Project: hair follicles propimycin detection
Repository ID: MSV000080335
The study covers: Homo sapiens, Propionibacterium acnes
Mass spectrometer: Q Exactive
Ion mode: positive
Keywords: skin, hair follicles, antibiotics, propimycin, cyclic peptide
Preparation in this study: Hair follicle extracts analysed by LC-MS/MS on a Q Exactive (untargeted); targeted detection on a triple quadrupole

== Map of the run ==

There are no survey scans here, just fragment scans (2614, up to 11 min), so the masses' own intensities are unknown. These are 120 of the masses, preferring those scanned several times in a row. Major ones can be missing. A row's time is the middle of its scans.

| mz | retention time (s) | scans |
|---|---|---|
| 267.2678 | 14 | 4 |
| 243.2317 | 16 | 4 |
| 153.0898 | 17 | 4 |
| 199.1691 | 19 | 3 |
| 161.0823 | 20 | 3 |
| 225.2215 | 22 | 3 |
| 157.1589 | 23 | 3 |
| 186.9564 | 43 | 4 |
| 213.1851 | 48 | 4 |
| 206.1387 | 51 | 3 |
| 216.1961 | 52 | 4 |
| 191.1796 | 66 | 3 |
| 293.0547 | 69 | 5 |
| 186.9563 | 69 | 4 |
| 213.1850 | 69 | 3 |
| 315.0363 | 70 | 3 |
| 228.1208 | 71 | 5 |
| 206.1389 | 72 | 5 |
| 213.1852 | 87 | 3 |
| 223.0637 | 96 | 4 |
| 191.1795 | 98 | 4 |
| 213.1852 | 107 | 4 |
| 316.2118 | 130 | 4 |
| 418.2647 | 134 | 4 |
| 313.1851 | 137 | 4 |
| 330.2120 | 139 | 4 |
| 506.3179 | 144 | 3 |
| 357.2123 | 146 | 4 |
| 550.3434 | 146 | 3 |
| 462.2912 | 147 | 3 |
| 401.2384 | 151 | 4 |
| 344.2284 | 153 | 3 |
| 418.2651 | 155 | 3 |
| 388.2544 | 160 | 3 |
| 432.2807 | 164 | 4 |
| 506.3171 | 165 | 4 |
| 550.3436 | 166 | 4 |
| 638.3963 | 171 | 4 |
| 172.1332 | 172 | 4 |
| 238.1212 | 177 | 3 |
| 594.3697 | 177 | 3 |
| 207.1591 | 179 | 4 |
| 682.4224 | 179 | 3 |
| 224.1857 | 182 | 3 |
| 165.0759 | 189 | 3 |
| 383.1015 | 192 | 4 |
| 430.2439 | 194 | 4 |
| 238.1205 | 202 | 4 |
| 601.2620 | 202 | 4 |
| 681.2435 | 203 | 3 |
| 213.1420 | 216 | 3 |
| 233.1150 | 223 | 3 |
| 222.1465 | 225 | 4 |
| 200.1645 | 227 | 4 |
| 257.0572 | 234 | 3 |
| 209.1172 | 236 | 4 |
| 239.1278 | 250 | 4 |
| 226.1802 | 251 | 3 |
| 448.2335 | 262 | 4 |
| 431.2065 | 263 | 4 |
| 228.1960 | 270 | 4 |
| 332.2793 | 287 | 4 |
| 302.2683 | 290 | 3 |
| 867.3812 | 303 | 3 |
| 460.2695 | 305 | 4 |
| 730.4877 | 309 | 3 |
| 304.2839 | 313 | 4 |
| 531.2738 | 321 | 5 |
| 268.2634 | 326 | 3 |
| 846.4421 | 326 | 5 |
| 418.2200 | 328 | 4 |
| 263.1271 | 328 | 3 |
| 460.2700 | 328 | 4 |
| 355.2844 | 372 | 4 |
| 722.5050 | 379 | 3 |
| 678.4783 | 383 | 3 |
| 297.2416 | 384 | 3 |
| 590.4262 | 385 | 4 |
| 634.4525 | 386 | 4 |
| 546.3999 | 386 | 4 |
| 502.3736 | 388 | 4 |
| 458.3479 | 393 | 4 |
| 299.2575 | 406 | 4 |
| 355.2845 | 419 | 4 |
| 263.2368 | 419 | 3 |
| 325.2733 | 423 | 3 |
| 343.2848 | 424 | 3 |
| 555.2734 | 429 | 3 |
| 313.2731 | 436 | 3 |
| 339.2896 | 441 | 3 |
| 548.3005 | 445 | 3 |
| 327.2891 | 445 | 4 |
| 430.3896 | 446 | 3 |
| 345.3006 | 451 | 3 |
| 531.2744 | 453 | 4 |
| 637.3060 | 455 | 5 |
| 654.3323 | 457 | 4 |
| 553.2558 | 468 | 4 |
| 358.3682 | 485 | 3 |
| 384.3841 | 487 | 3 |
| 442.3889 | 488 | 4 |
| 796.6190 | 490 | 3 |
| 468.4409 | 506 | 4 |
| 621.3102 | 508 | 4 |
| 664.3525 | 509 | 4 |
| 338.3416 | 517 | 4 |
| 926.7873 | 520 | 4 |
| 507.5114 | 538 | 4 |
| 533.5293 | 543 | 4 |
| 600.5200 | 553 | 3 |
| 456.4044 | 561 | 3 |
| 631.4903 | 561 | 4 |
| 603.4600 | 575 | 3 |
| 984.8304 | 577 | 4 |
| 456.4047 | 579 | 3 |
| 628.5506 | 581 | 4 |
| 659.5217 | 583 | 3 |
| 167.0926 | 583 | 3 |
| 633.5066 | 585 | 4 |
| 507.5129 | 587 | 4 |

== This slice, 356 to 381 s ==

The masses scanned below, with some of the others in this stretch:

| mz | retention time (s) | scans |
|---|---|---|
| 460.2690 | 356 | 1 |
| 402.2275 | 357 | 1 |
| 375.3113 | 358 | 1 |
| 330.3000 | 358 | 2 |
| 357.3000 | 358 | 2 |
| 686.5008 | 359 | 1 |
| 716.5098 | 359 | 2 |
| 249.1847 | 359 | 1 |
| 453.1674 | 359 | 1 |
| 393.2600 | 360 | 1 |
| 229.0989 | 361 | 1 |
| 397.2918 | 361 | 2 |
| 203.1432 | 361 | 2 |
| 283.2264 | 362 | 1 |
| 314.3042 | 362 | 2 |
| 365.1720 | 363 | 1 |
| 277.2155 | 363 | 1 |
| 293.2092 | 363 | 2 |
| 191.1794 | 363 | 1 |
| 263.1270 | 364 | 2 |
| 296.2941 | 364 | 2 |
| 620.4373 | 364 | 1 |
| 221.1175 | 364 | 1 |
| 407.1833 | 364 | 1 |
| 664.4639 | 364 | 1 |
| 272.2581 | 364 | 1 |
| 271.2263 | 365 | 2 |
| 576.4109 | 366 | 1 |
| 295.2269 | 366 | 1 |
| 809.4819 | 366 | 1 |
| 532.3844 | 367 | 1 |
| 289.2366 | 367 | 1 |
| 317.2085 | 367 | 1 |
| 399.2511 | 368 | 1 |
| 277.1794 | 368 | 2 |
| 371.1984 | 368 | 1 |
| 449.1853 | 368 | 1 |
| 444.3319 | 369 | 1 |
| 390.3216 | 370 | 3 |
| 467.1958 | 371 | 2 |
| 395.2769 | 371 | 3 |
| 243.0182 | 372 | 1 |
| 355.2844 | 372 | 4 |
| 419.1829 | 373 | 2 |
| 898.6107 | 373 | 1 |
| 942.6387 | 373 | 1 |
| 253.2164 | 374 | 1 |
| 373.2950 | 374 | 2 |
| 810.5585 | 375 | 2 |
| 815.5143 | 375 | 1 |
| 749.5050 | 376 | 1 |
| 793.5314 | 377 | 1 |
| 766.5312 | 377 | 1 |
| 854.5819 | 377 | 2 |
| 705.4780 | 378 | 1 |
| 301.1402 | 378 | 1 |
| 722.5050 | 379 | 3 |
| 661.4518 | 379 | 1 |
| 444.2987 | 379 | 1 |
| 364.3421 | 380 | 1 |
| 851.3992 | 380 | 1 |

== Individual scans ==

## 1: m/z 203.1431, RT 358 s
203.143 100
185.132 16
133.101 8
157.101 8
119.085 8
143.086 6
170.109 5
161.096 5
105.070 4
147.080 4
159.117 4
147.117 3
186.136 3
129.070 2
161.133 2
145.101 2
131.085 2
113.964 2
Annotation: Ion formula C14H19O+; adduct and structure open. Estimated probability 1.00.
Peaks: 203.143: C14H19O+ (precursor) | 185.132: C14H17+ (H2O lost) | 170.109: C13H14+• | 161.133: C12H17+ (C2H2O lost) | 161.096: C11H13O+ (C3H6 lost) | 159.117: C12H15+ (C2H4O lost) | 157.101: C12H13+ (C2H6O lost) | 147.117: C11H15+ (C3H4O lost) | 147.080: C10H11O+ (C4H8 lost) | 145.101: C11H13+ (C3H6O lost) | 143.086: C11H11+ (C3H8O lost) | 133.101: C10H13+ (C4H6O lost) | 131.085: C10H11+ (C4H8O lost) | 129.070: C10H9+ (C4H10O lost) | 119.085: C9H11+ (C5H8O lost) | 105.070: C8H9+ (C6H10O lost)

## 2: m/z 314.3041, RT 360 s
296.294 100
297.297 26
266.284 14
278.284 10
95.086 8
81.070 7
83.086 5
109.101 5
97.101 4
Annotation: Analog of SPB 18:0;O; mass difference +27.9949, +CO. Ion C19H40NO2+, neutral C19H39NO2. The formula is firmer than the structure.
Peaks: 296.294: C19H38NO+ (H2O lost) | 97.101: C7H13+ | 83.086: C6H11+

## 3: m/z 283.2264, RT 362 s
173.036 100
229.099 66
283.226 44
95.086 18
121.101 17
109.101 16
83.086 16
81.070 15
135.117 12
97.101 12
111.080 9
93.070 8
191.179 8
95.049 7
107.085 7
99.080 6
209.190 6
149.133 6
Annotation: Ion formula C17H31O3+; adduct and structure open. Much of the strong signal is not assigned to this ion.

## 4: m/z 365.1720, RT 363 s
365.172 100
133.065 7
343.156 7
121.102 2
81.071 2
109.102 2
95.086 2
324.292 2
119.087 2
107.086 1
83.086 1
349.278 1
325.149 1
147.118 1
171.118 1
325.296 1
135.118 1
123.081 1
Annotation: Best ion formula, uncertain: C21H26NaO4+.

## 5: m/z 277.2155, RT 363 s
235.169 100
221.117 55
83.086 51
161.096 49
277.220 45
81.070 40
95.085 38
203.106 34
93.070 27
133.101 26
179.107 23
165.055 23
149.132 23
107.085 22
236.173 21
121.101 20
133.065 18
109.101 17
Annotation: Ion formula C18H29O2+; adduct and structure open. Estimated probability 1.00.
Peaks: 235.169: C15H23O2+ (C3H6 lost) | 179.107: C11H15O2+ (C7H14 lost) | 161.096: C11H13O+ (C7H16O lost) | 149.132: C11H17+ (C7H12O2 lost) | 133.101: C10H13+ (C8H16O2 lost) | 133.065: C9H9O+ (C9H20O lost) | 109.101: C8H13+ (C10H16O2 lost) | 107.085: C8H11+ (C10H18O2 lost) | 95.085: C7H11+ (C11H18O2 lost) | 93.070: C7H9+ (C11H20O2 lost) | 83.086: C6H11+ (C12H18O2 lost) | 81.070: C6H9+ (C12H20O2 lost)

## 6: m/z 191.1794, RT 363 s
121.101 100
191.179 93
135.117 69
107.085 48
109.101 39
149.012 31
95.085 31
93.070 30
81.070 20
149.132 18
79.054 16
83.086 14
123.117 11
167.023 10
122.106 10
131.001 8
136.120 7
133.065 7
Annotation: Ion formula C14H23+; adduct and structure open. Estimated probability 1.00.
Peaks: 191.179: C14H23+ (precursor) | 149.132: C11H17+ (C3H6 lost) | 135.117: C10H15+ (C4H8 lost) | 109.101: C8H13+ (C6H10 lost) | 107.085: C8H11+ (C6H12 lost) | 95.085: C7H11+ (C7H12 lost) | 93.070: C7H9+ (C7H14 lost) | 83.086: C6H11+ (C8H12 lost) | 81.070: C6H9+ (C8H14 lost) | 79.054: C6H7+ (C8H16 lost)

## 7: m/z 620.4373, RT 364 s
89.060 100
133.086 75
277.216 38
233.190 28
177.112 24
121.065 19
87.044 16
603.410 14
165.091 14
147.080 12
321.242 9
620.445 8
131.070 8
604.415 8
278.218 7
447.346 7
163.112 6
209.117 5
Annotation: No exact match. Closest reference: Nonoxynol-9, CCCCCCCCCc1ccc(OCCOCCOCCOCCOCCOCCOCCOCCOCCO)cc1 ([M+NH4]+ 634.4525), shifted by -14.0157 (-CH2). That gives C32H58O10 ([M+NH4]+). Probably one CH2 fewer (demethylated form or lower homolog); the site is not known. The link is tentative.
Peaks: 603.410: C32H59O10+ (NH3 lost) | 321.242: C20H33O3+ | 277.216: C18H29O2+ | 233.190: C16H25O+ | 209.117: C12H17O3+ | 177.112: C8H17O4+ | 165.091: C10H13O2+ | 163.112: C11H15O+ | 147.080: C10H11O+ | 133.086: C6H13O3+ | 131.070: C6H11O3+ | 121.065: C8H9O+ | 89.060: C4H9O2+ | 87.044: C4H7O2+

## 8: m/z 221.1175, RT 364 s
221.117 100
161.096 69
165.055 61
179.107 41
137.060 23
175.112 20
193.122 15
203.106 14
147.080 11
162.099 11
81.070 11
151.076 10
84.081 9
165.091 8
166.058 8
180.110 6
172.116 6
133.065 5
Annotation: The ion is best explained as C13H17O3+.
Peaks: 221.117: C13H17O3+ (precursor) | 203.106: C13H15O2+ (H2O lost) | 193.122: C12H17O2+ (CO lost) | 179.107: C11H15O2+ (C2H2O lost) | 175.112: C12H15O+ (CH2O2 lost) | 165.091: C10H13O2+ (C3H4O lost) | 165.055: C9H9O3+ (C4H8 lost) | 161.096: C11H13O+ (C2H4O2 lost) | 151.076: C9H11O2+ (C4H6O lost) | 147.080: C10H11O+ (C3H6O2 lost) | 137.060: C8H9O2+ (C5H8O lost) | 133.065: C9H9O+ (C4H8O2 lost) | 81.070: C6H9+ (C7H8O3 lost)

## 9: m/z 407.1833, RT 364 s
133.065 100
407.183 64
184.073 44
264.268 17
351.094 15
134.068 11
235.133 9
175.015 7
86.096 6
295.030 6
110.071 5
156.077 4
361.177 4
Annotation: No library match. Tentative formulas, best first: C18H24FN6O4+, score 0.12. By mass alone: 110.071 C5H8N3+, 86.096 C5H12N+.

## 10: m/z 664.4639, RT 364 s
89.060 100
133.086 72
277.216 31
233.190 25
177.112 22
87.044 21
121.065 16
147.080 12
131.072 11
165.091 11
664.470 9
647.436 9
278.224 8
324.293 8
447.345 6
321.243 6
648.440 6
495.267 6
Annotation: Level 3: related to the [M+NH4]+ ion of Nonoxynol-9, CCCCCCCCCc1ccc(OCCOCCOCCOCCOCCOCCOCCOCCOCCO)cc1, with +CH2O (+30.0106 Da). That gives C34H62O11 ([M+NH4]+). The formula is firmer than the structure.
Peaks: 664.470: C34H66NO11+ (precursor) | 647.436: C34H63O11+ (NH3 lost) | 321.243: C20H33O3+ | 277.216: C18H29O2+ | 177.112: C8H17O4+ | 165.091: C10H13O2+ | 147.080: C10H11O+ | 133.086: C6H13O3+ | 121.065: C8H9O+ | 89.060: C4H9O2+ | 87.044: C4H7O2+

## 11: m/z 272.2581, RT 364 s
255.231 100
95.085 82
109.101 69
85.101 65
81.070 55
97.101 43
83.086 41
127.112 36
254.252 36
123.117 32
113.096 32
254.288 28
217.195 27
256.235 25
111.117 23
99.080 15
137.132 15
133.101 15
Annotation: Ion formula C16H34NO2+; adduct and structure open. Estimated probability 1.00.
Peaks: 255.231: C16H31O2+ (NH3 lost) | 137.132: C10H17+ | 133.101: C10H13+ | 127.112: C8H15O+ (C8H19NO lost) | 113.096: C7H13O+ (C9H21NO lost) | 111.117: C8H15+ (C8H19NO2 lost) | 109.101: C8H13+ | 99.080: C6H11O+ (C10H23NO lost) | 97.101: C7H13+ (C9H21NO2 lost) | 95.085: C7H11+ | 85.101: C6H13+ (C10H21NO2 lost) | 83.086: C6H11+ (C10H23NO2 lost) | 81.070: C6H9+

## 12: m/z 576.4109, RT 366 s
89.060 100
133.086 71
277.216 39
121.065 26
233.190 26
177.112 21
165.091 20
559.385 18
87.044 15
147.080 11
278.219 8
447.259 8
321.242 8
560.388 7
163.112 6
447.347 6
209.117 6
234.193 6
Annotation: Tentatively Anapoe-X-114, CC(C)(C)CC(C)(C)c1ccc(OCCOCCOCCOCCOCCOCCOCCOCCO)cc1 (C30H54O9, [M+NH4]+). Estimated probability 0.52.
Peaks: 559.385: C30H55O9+ (NH3 lost) | 447.347: C28H47O4+ | 447.259: C22H39O9+ (C8H19N lost) | 277.216: C18H29O2+ | 233.190: C16H25O+ | 209.117: C12H17O3+ | 177.112: C8H17O4+ | 165.091: C10H13O2+ | 163.112: C11H15O+ | 147.080: C10H11O+ | 133.086: C6H13O3+ | 121.065: C8H9O+ | 89.060: C4H9O2+ | 87.044: C4H7O2+
Candidates for C30H54O9 [M+NH4]+, with the chance of each: 0.52 Anapoe-X-114, CC(C)(C)CC(C)(C)c1ccc(OCCOCCOCCOCCOCCOCCOCCOCCO)cc1 | 0.11 CCCCCCCCc1ccc(OCCOCCOCCOCCOCCOCCOCCOCCO)cc1 | 0.37 something else

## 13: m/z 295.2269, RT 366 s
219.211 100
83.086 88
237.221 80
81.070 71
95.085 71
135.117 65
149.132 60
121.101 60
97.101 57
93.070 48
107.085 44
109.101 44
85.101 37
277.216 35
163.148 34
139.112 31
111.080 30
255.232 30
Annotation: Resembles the [M+H-H2O]+ spectrum of Brassylic acid (O=C(O)CCCCCCCCCCCC(=O)O, m/z 227.1642); the precursor differs by +C5H8. That gives C18H31O3+. The formula is firmer than the structure.
Peaks: 277.216: C18H29O2+ (H2O lost) | 163.148: C12H19+ (C6H12O3 lost) | 149.132: C11H17+ (C7H14O3 lost) | 139.112: C9H15O+ (C9H16O2 lost) | 135.117: C10H15+ (C8H16O3 lost) | 111.080: C7H11O+ (C11H20O2 lost) | 109.101: C8H13+ (C10H18O3 lost) | 107.085: C8H11+ (C10H20O3 lost) | 97.101: C7H13+ (C11H18O3 lost) | 95.085: C7H11+ | 93.070: C7H9+ | 85.101: C6H13+ | 83.086: C6H11+ | 81.070: C6H9+

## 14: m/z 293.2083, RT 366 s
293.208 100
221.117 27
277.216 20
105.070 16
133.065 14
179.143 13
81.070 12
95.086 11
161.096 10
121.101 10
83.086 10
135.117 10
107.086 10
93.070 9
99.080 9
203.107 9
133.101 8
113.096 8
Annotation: Ion formula C16H30NaO3+; adduct and structure open. Another ion of the same compound would help confirm this. Estimated probability 0.94.
Peaks: 293.208: C16H30NaO3+ (precursor) | 179.143: C12H19O+ | 135.117: C10H15+ | 133.101: C10H13+ | 113.096: C7H13O+ (C9H17NaO2 lost) | 107.086: C8H11+ | 105.070: C8H9+ | 99.080: C6H11O+ (C10H19NaO2 lost) | 95.086: C7H11+ (C9H19NaO3 lost) | 93.070: C7H9+ | 83.086: C6H11+ | 81.070: C6H9+

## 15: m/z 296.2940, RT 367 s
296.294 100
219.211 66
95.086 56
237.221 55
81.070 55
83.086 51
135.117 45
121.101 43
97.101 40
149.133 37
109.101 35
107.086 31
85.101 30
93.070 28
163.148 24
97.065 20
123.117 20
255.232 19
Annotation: Best ion formula, uncertain: C19H38NO+. Estimated probability 0.76.
Peaks: 296.294: C19H38NO+ (precursor) | 237.221: C16H29O+ (C3H9N lost) | 219.211: C16H27+ | 149.133: C11H17+ | 135.117: C10H15+ | 109.101: C8H13+ (C11H25NO lost) | 107.086: C8H11+ | 97.101: C7H13+ (C12H25NO lost) | 97.065: C6H9O+ (C13H29N lost) | 95.086: C7H11+ | 93.070: C7H9+ | 85.101: C6H13+ | 83.086: C6H11+ | 81.070: C6H9+

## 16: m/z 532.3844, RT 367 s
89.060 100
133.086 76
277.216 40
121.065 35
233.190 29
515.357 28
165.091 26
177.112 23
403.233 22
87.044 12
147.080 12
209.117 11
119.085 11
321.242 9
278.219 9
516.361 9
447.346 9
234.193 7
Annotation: Likely CC(C)(C)CC(C)(C)c1ccc(OCCOCCOCCOCCOCCOCCOCCO)cc1 (C28H50O8, [M+NH4]+). Estimated probability 0.77.
Peaks: 515.357: C28H51O8+ (NH3 lost) | 403.233: C20H35O8+ (*c1ccc(OCCOCCOCCOCCOCCOCCOCCO)cc1) | 277.216: C18H29O2+ (*CCOCCOc1ccc(C(C)(C)CC(C)(C)C)cc1) | 233.190: C16H25O+ (*CCOc1ccc(C(C)(C)CC(C)(C)C)cc1) | 209.117: C12H17O3+ | 165.091: C10H13O2+ | 147.080: C10H11O+ | 121.065: C8H9O+ | 119.085: C9H11+ | 87.044: C4H7O2+
Candidates for C28H50O8 [M+NH4]+, with the chance of each: 0.77 CC(C)(C)CC(C)(C)c1ccc(OCCOCCOCCOCCOCCOCCOCCO)cc1 | 0.23 something else

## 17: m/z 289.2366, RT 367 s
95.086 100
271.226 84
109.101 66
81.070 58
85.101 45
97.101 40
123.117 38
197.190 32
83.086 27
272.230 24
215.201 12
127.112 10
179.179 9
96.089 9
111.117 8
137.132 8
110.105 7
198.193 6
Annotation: Likely the lipid MG 13:0 (C16H32O4, [M+H]+). Estimated probability 0.71.
Peaks: 271.226: C16H31O3+ (H2O lost) | 215.201: C13H27O2+ (C3H6O2 lost) | 197.190: C13H25O+ (C3H8O3 lost) | 179.179: C13H23+ | 137.132: C10H17+ | 127.112: C8H15O+ (C8H18O3 lost) | 111.117: C8H15+ (C8H18O4 lost) | 109.101: C8H13+ | 97.101: C7H13+ (C9H20O4 lost) | 95.086: C7H11+ | 85.101: C6H13+ | 83.086: C6H11+ | 81.070: C6H9+

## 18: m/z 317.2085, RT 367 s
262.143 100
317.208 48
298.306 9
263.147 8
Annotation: Ion formula C18H30NaO3+; adduct and structure open. Another ion of the same compound would help confirm this. Much of the strong signal is not assigned to this ion.

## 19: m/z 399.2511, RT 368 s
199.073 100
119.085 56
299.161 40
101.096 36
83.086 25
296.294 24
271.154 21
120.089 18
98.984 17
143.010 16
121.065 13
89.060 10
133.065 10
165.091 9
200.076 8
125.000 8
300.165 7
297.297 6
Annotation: Likely Tri(butoxyethyl)phosphate, CCCCOCCOP(=O)(OCCOCCCC)OCCOCCCC (C18H39O7P, [M+H]+). Estimated probability 0.86.
Peaks: 299.161: C12H28O6P+ (*OP(=O)(OCCOCCCC)OCCOCCCC) | 199.073: C6H16O5P+ | 165.091: C10H13O2+ | 143.010: C2H8O5P+ | 133.065: C9H9O+ | 125.000: C2H6O4P+ | 121.065: C8H9O+ | 119.085: C9H11+ | 101.096: C6H13O+ (*CCOCCCC) | 98.984: H4O4P+ | 89.060: C4H9O2+ | 83.086: C6H11+
Candidates for C18H39O7P [M+H]+, with the chance of each: 0.86 Tri(butoxyethyl)phosphate, CCCCOCCOP(=O)(OCCOCCCC)OCCOCCCC | 0.14 something else

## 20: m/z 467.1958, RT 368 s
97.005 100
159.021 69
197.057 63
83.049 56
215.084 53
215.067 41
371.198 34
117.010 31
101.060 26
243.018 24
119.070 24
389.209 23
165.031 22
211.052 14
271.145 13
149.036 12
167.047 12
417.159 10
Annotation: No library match. No confident formula. By mass alone: 119.070 C5H11O3+, 101.060 C5H9O2+, 83.049 C5H7O+.

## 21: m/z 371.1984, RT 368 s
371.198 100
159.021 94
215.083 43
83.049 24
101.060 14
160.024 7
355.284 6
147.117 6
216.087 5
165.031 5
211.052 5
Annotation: Ion C19H32O5P+, likely [M+H]+ of C19H31O5P; structure open. Estimated probability 0.77.
Peaks: 371.198: C19H32O5P+ (precursor) | 215.083: C10H16O3P+ (C9H16O2 lost) | 211.052: C10H12O3P+ (C9H20O2 lost) | 165.031: C5H10O4P+ | 159.021: C6H8O3P+ | 147.117: C11H15+ | 101.060: C5H9O2+ | 83.049: C5H7O+
Candidates for C19H31O5P [M+H]+, with the chance of each: 0.20 CC(C)(C)c1ccc(OP2OCC(CO)(CO)CO2)c(C(C)(C)C)c1 (in silico) | 0.80 something else

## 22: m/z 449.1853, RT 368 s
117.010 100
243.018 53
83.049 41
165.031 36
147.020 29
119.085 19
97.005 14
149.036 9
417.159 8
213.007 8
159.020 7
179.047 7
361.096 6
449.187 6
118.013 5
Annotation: Best ion formula, uncertain: C20H35O7P2+. Estimated probability 0.58.
Peaks: 449.187: C20H35O7P2+ (precursor) | 417.159: C19H31O6P2+ (CH4O lost) | 361.096: C15H23O6P2+ (C5H12O lost) | 243.018: C6H13O6P2+ | 213.007: C5H11O5P2+ | 179.047: C6H12O4P+ | 165.031: C5H10O4P+ | 159.020: C6H8O3P+ | 149.036: C5H10O3P+ | 147.020: C5H8O3P+ | 119.085: C9H11+ | 97.005: CH6O3P+ | 83.049: C5H7O+

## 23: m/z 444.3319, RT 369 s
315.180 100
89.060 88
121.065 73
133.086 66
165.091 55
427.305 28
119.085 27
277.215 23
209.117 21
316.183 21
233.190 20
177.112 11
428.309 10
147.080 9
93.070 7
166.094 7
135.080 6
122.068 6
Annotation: Likely CC(C)(C)CC(C)(C)c1ccc(OCCOCCOCCOCCOCCO)cc1 (C24H42O6, [M+NH4]+). Estimated probability 0.75.
Peaks: 427.305: C24H43O6+ (NH3 lost) | 315.180: C16H27O6+ (*c1ccc(OCCOCCOCCOCCOCCO)cc1) | 233.190: C16H25O+ (*CCOc1ccc(C(C)(C)CC(C)(C)C)cc1) | 209.117: C12H17O3+ | 165.091: C10H13O2+ | 147.080: C10H11O+ | 135.080: C9H11O+ | 121.065: C8H9O+ | 119.085: C9H11+ | 93.070: C7H9+
Candidates for C24H42O6 [M+NH4]+, with the chance of each: 0.75 CC(C)(C)CC(C)(C)c1ccc(OCCOCCOCCOCCOCCO)cc1 | 0.25 something else

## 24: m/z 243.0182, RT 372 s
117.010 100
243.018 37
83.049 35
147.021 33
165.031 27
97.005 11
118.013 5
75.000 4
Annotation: Probably not a sample metabolite as such: calcium adduct ion, CaC9H10NO3Na+. Estimated probability 0.63.

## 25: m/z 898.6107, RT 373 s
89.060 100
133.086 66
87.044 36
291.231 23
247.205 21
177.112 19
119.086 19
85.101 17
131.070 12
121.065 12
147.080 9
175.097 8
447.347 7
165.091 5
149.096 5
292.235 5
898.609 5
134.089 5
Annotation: [M+NH4]+ of C45H84O16; a weak lead is CCCCCCCCCc1ccc(OCCOCCOCCOCCOCCOCCOCCOCCOCCOCCOCCOCCOCCOCCOCCO)cc1 or something close to it. Estimated probability 0.52.
Peaks: 898.609: C45H88NO16+ (precursor) | 447.347: C28H47O4+ | 291.231: C19H31O2+ | 247.205: C17H27O+ | 177.112: C8H17O4+ | 175.097: C8H15O4+ | 165.091: C10H13O2+ | 149.096: C10H13O+ | 147.080: C10H11O+ | 133.086: C6H13O3+ | 131.070: C6H11O3+ | 121.065: C8H9O+ | 119.086: C9H11+ | 89.060: C4H9O2+ | 87.044: C4H7O2+ | 85.101: C6H13+
Candidates for C45H84O16 [M+NH4]+, with the chance of each: 0.39 CCCCCCCCCc1ccc(OCCOCCOCCOCCOCCOCCOCCOCCOCCOCCOCCOCCOCCOCCOCCO)cc1 | 0.04 CCC(C)CCC(CC)c1ccc(OCCOCCOCCOCCOCCOCCOCCOCCOCCOCCOCCOCCOCCOCCOCCO)cc1 | 0.57 something else

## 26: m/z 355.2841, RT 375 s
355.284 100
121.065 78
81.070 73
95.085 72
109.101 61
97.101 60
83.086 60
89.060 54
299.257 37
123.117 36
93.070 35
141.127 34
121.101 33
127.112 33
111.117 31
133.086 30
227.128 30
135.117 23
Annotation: Ion formula C21H39O4+; adduct and structure open. Estimated probability 0.99.
Peaks: 355.284: C21H39O4+ (precursor) | 299.257: C18H35O3+ (C3H4O lost) | 227.128: C12H19O4+ (C9H20 lost) | 141.127: C9H17O+ | 135.117: C10H15+ | 127.112: C8H15O+ | 121.065: C8H9O+ | 111.117: C8H15+ | 109.101: C8H13+ | 97.101: C7H13+ | 95.085: C7H11+ | 93.070: C7H9+ | 83.086: C6H11+ | 81.070: C6H9+

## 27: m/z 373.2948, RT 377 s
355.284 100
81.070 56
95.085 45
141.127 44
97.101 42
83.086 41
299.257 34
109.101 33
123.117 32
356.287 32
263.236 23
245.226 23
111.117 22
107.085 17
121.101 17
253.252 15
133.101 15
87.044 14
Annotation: Tentatively the lipid MG 18:1;O (C21H40O5, [M+H]+). Estimated probability 0.68.
Peaks: 355.284: C21H39O4+ (H2O lost) | 299.257: C18H35O3+ (C3H6O2 lost) | 263.236: C18H31O+ | 253.252: C17H33O+ (C4H8O4 lost) | 245.226: C18H29+ | 141.127: C9H17O+ | 133.101: C10H13+ | 111.117: C8H15+ | 109.101: C8H13+ | 107.085: C8H11+ | 97.101: C7H13+ | 95.085: C7H11+ | 87.044: C4H7O2+ | 83.086: C6H11+ | 81.070: C6H9+

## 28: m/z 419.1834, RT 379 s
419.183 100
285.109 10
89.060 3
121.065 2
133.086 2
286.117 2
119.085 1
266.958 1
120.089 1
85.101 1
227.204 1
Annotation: Ion formula C24H28NaO5+; adduct and structure open. Another ion of the same compound would help confirm this. Estimated probability 0.90.
Peaks: 419.183: C24H28NaO5+ (precursor) | 286.117: C15H19NaO4+• | 285.109: C15H18NaO4+ (C9H10O lost) | 121.065: C8H9O+ | 119.085: C9H11+ | 85.101: C6H13+

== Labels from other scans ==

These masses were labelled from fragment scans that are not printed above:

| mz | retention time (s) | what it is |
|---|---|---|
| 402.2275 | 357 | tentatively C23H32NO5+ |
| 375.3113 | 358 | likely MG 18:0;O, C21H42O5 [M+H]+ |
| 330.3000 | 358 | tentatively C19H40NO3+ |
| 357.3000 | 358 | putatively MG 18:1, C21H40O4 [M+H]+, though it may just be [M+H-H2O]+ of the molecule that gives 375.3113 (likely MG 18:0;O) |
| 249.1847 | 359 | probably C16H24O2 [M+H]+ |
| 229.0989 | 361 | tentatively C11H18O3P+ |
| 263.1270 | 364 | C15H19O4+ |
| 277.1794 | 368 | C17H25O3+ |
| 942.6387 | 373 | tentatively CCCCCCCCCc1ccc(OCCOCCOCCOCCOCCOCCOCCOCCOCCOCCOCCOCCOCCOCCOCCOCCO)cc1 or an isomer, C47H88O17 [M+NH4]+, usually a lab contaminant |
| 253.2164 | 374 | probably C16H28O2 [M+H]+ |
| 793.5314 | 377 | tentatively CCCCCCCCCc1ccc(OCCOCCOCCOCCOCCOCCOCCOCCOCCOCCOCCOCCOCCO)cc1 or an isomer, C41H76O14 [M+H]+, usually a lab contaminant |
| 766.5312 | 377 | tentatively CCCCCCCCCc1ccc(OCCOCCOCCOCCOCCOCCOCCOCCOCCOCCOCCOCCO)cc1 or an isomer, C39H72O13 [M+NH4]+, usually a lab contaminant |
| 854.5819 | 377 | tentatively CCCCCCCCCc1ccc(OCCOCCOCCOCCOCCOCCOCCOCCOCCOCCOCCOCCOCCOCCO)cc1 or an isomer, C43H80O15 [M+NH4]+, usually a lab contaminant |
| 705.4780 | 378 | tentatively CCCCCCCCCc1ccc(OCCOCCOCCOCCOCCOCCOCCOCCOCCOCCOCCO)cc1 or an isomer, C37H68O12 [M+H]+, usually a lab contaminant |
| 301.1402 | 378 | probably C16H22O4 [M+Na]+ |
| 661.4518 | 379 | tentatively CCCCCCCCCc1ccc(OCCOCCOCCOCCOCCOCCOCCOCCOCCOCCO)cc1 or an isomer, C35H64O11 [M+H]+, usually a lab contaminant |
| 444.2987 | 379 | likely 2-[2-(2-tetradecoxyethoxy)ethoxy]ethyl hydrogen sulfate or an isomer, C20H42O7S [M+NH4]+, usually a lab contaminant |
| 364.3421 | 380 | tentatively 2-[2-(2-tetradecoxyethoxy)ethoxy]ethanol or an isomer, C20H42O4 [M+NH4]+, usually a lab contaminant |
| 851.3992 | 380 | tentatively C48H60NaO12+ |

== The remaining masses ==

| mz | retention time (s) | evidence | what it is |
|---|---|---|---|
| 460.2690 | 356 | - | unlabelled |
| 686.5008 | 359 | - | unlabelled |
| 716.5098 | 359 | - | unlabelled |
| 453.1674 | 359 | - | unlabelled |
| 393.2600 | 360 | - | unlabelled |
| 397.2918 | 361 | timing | probably [M+Na]+ of the molecule that gives 375.3113 (likely MG 18:0;O) |
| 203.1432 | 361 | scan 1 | C14H19O+ |
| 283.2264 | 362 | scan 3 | probably C17H31O3+ (the spectrum may be mixed) |
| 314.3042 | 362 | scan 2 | C19H40NO2+ |
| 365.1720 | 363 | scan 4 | tentatively C21H26NaO4+ |
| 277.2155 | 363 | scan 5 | C18H29O2+ |
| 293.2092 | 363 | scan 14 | probably C16H30NaO3+ |
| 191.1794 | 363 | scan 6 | C14H23+ |
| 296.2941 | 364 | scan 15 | tentatively C19H38NO+ |
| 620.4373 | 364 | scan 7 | probably C32H58O10 [M+NH4]+ |
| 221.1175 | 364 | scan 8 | C13H17O3+ |
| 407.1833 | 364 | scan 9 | unlabelled |
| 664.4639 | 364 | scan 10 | probably C34H62O11 [M+NH4]+ |
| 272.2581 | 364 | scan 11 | C16H34NO2+ |
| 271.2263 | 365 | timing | probably [M+H-H2O]+ of the molecule that gives 289.2366 (likely MG 13:0) |
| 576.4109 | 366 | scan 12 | tentatively Anapoe-X-114, C30H54O9 [M+NH4]+, usually a lab contaminant |
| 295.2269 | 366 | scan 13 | C18H31O3+ |
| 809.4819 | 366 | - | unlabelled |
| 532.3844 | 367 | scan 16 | likely CC(C)(C)CC(C)(C)c1ccc(OCCOCCOCCOCCOCCOCCOCCO)cc1, C28H50O8 [M+NH4]+, usually a lab contaminant |
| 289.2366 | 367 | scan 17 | likely MG 13:0, C16H32O4 [M+H]+ |
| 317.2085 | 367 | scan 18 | probably C18H30NaO3+ (the spectrum may be mixed) |
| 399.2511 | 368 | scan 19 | likely Tri(butoxyethyl)phosphate, C18H39O7P [M+H]+, usually a lab contaminant |
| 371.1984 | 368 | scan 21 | probably C19H31O5P [M+H]+ |
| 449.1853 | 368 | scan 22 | tentatively C20H35O7P2+ |
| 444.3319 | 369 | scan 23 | likely CC(C)(C)CC(C)(C)c1ccc(OCCOCCOCCOCCOCCO)cc1, C24H42O6 [M+NH4]+, usually a lab contaminant |
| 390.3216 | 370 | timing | probably [M+NH4]+ of the molecule that gives 373.2950 (tentatively MG 18:1;O) |
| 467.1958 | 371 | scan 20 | unlabelled |
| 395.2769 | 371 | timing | probably [M+Na]+ of the molecule that gives 373.2950 (tentatively MG 18:1;O) |
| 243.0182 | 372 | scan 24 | probably a calcium adduct ion |
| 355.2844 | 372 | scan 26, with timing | probably [M+H-H2O]+ of the molecule that gives 373.2950 (tentatively MG 18:1;O) |
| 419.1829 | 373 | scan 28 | probably C24H28NaO5+ |
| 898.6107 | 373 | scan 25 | tentatively CCCCCCCCCc1ccc(OCCOCCOCCOCCOCCOCCOCCOCCOCCOCCOCCOCCOCCOCCOCCO)cc1 or an isomer, C45H84O16 [M+NH4]+, usually a lab contaminant |
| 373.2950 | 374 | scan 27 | tentatively MG 18:1;O, C21H40O5 [M+H]+ |
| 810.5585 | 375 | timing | probably [M+NH4]+ of the molecule that gives 793.5314 (C41H76O14), usually a lab contaminant |
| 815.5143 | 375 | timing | probably [M+Na]+ of the molecule that gives 793.5314 (C41H76O14), usually a lab contaminant |
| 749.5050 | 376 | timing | probably [M+H]+ of the molecule that gives 766.5312 (C39H72O13), usually a lab contaminant |
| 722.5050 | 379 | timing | probably [M+NH4]+ of the molecule that gives 705.4780 (C37H68O12), usually a lab contaminant |

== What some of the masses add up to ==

- At 358 s, 2 masses probably come from one molecule, likely MG 18:0;O (C21H42O5): 375.3113 [M+H]+ and 397.2918 [M+Na]+.
- At 367 s, 2 masses probably come from one molecule, likely MG 13:0 (C16H32O4): 289.2366 [M+H]+ and 271.2263 [M+H-H2O]+.
- At 374 s, 4 masses probably come from one molecule, tentatively MG 18:1;O (C21H40O5): 373.2950 [M+H]+, 395.2769 [M+Na]+, 390.3216 [M+NH4]+ and 355.2844 [M+H-H2O]+.
- At 377 s, 3 masses probably come from one molecule, tentatively CCCCCCCCCc1ccc(OCCOCCOCCOCCOCCOCCOCCOCCOCCOCCOCCOCCOCCO)cc1 or an isomer (C41H76O14), usually a lab contaminant: 793.5314 [M+H]+, 815.5143 [M+Na]+ and 810.5585 [M+NH4]+.
- At 377 s, 2 masses probably come from one molecule, tentatively CCCCCCCCCc1ccc(OCCOCCOCCOCCOCCOCCOCCOCCOCCOCCOCCOCCO)cc1 or an isomer (C39H72O13), usually a lab contaminant: 766.5312 [M+NH4]+ and 749.5050 [M+H]+.
- At 378 s, 2 masses probably come from one molecule, tentatively CCCCCCCCCc1ccc(OCCOCCOCCOCCOCCOCCOCCOCCOCCOCCOCCO)cc1 or an isomer (C37H68O12), usually a lab contaminant: 705.4780 [M+H]+ and 722.5050 [M+NH4]+.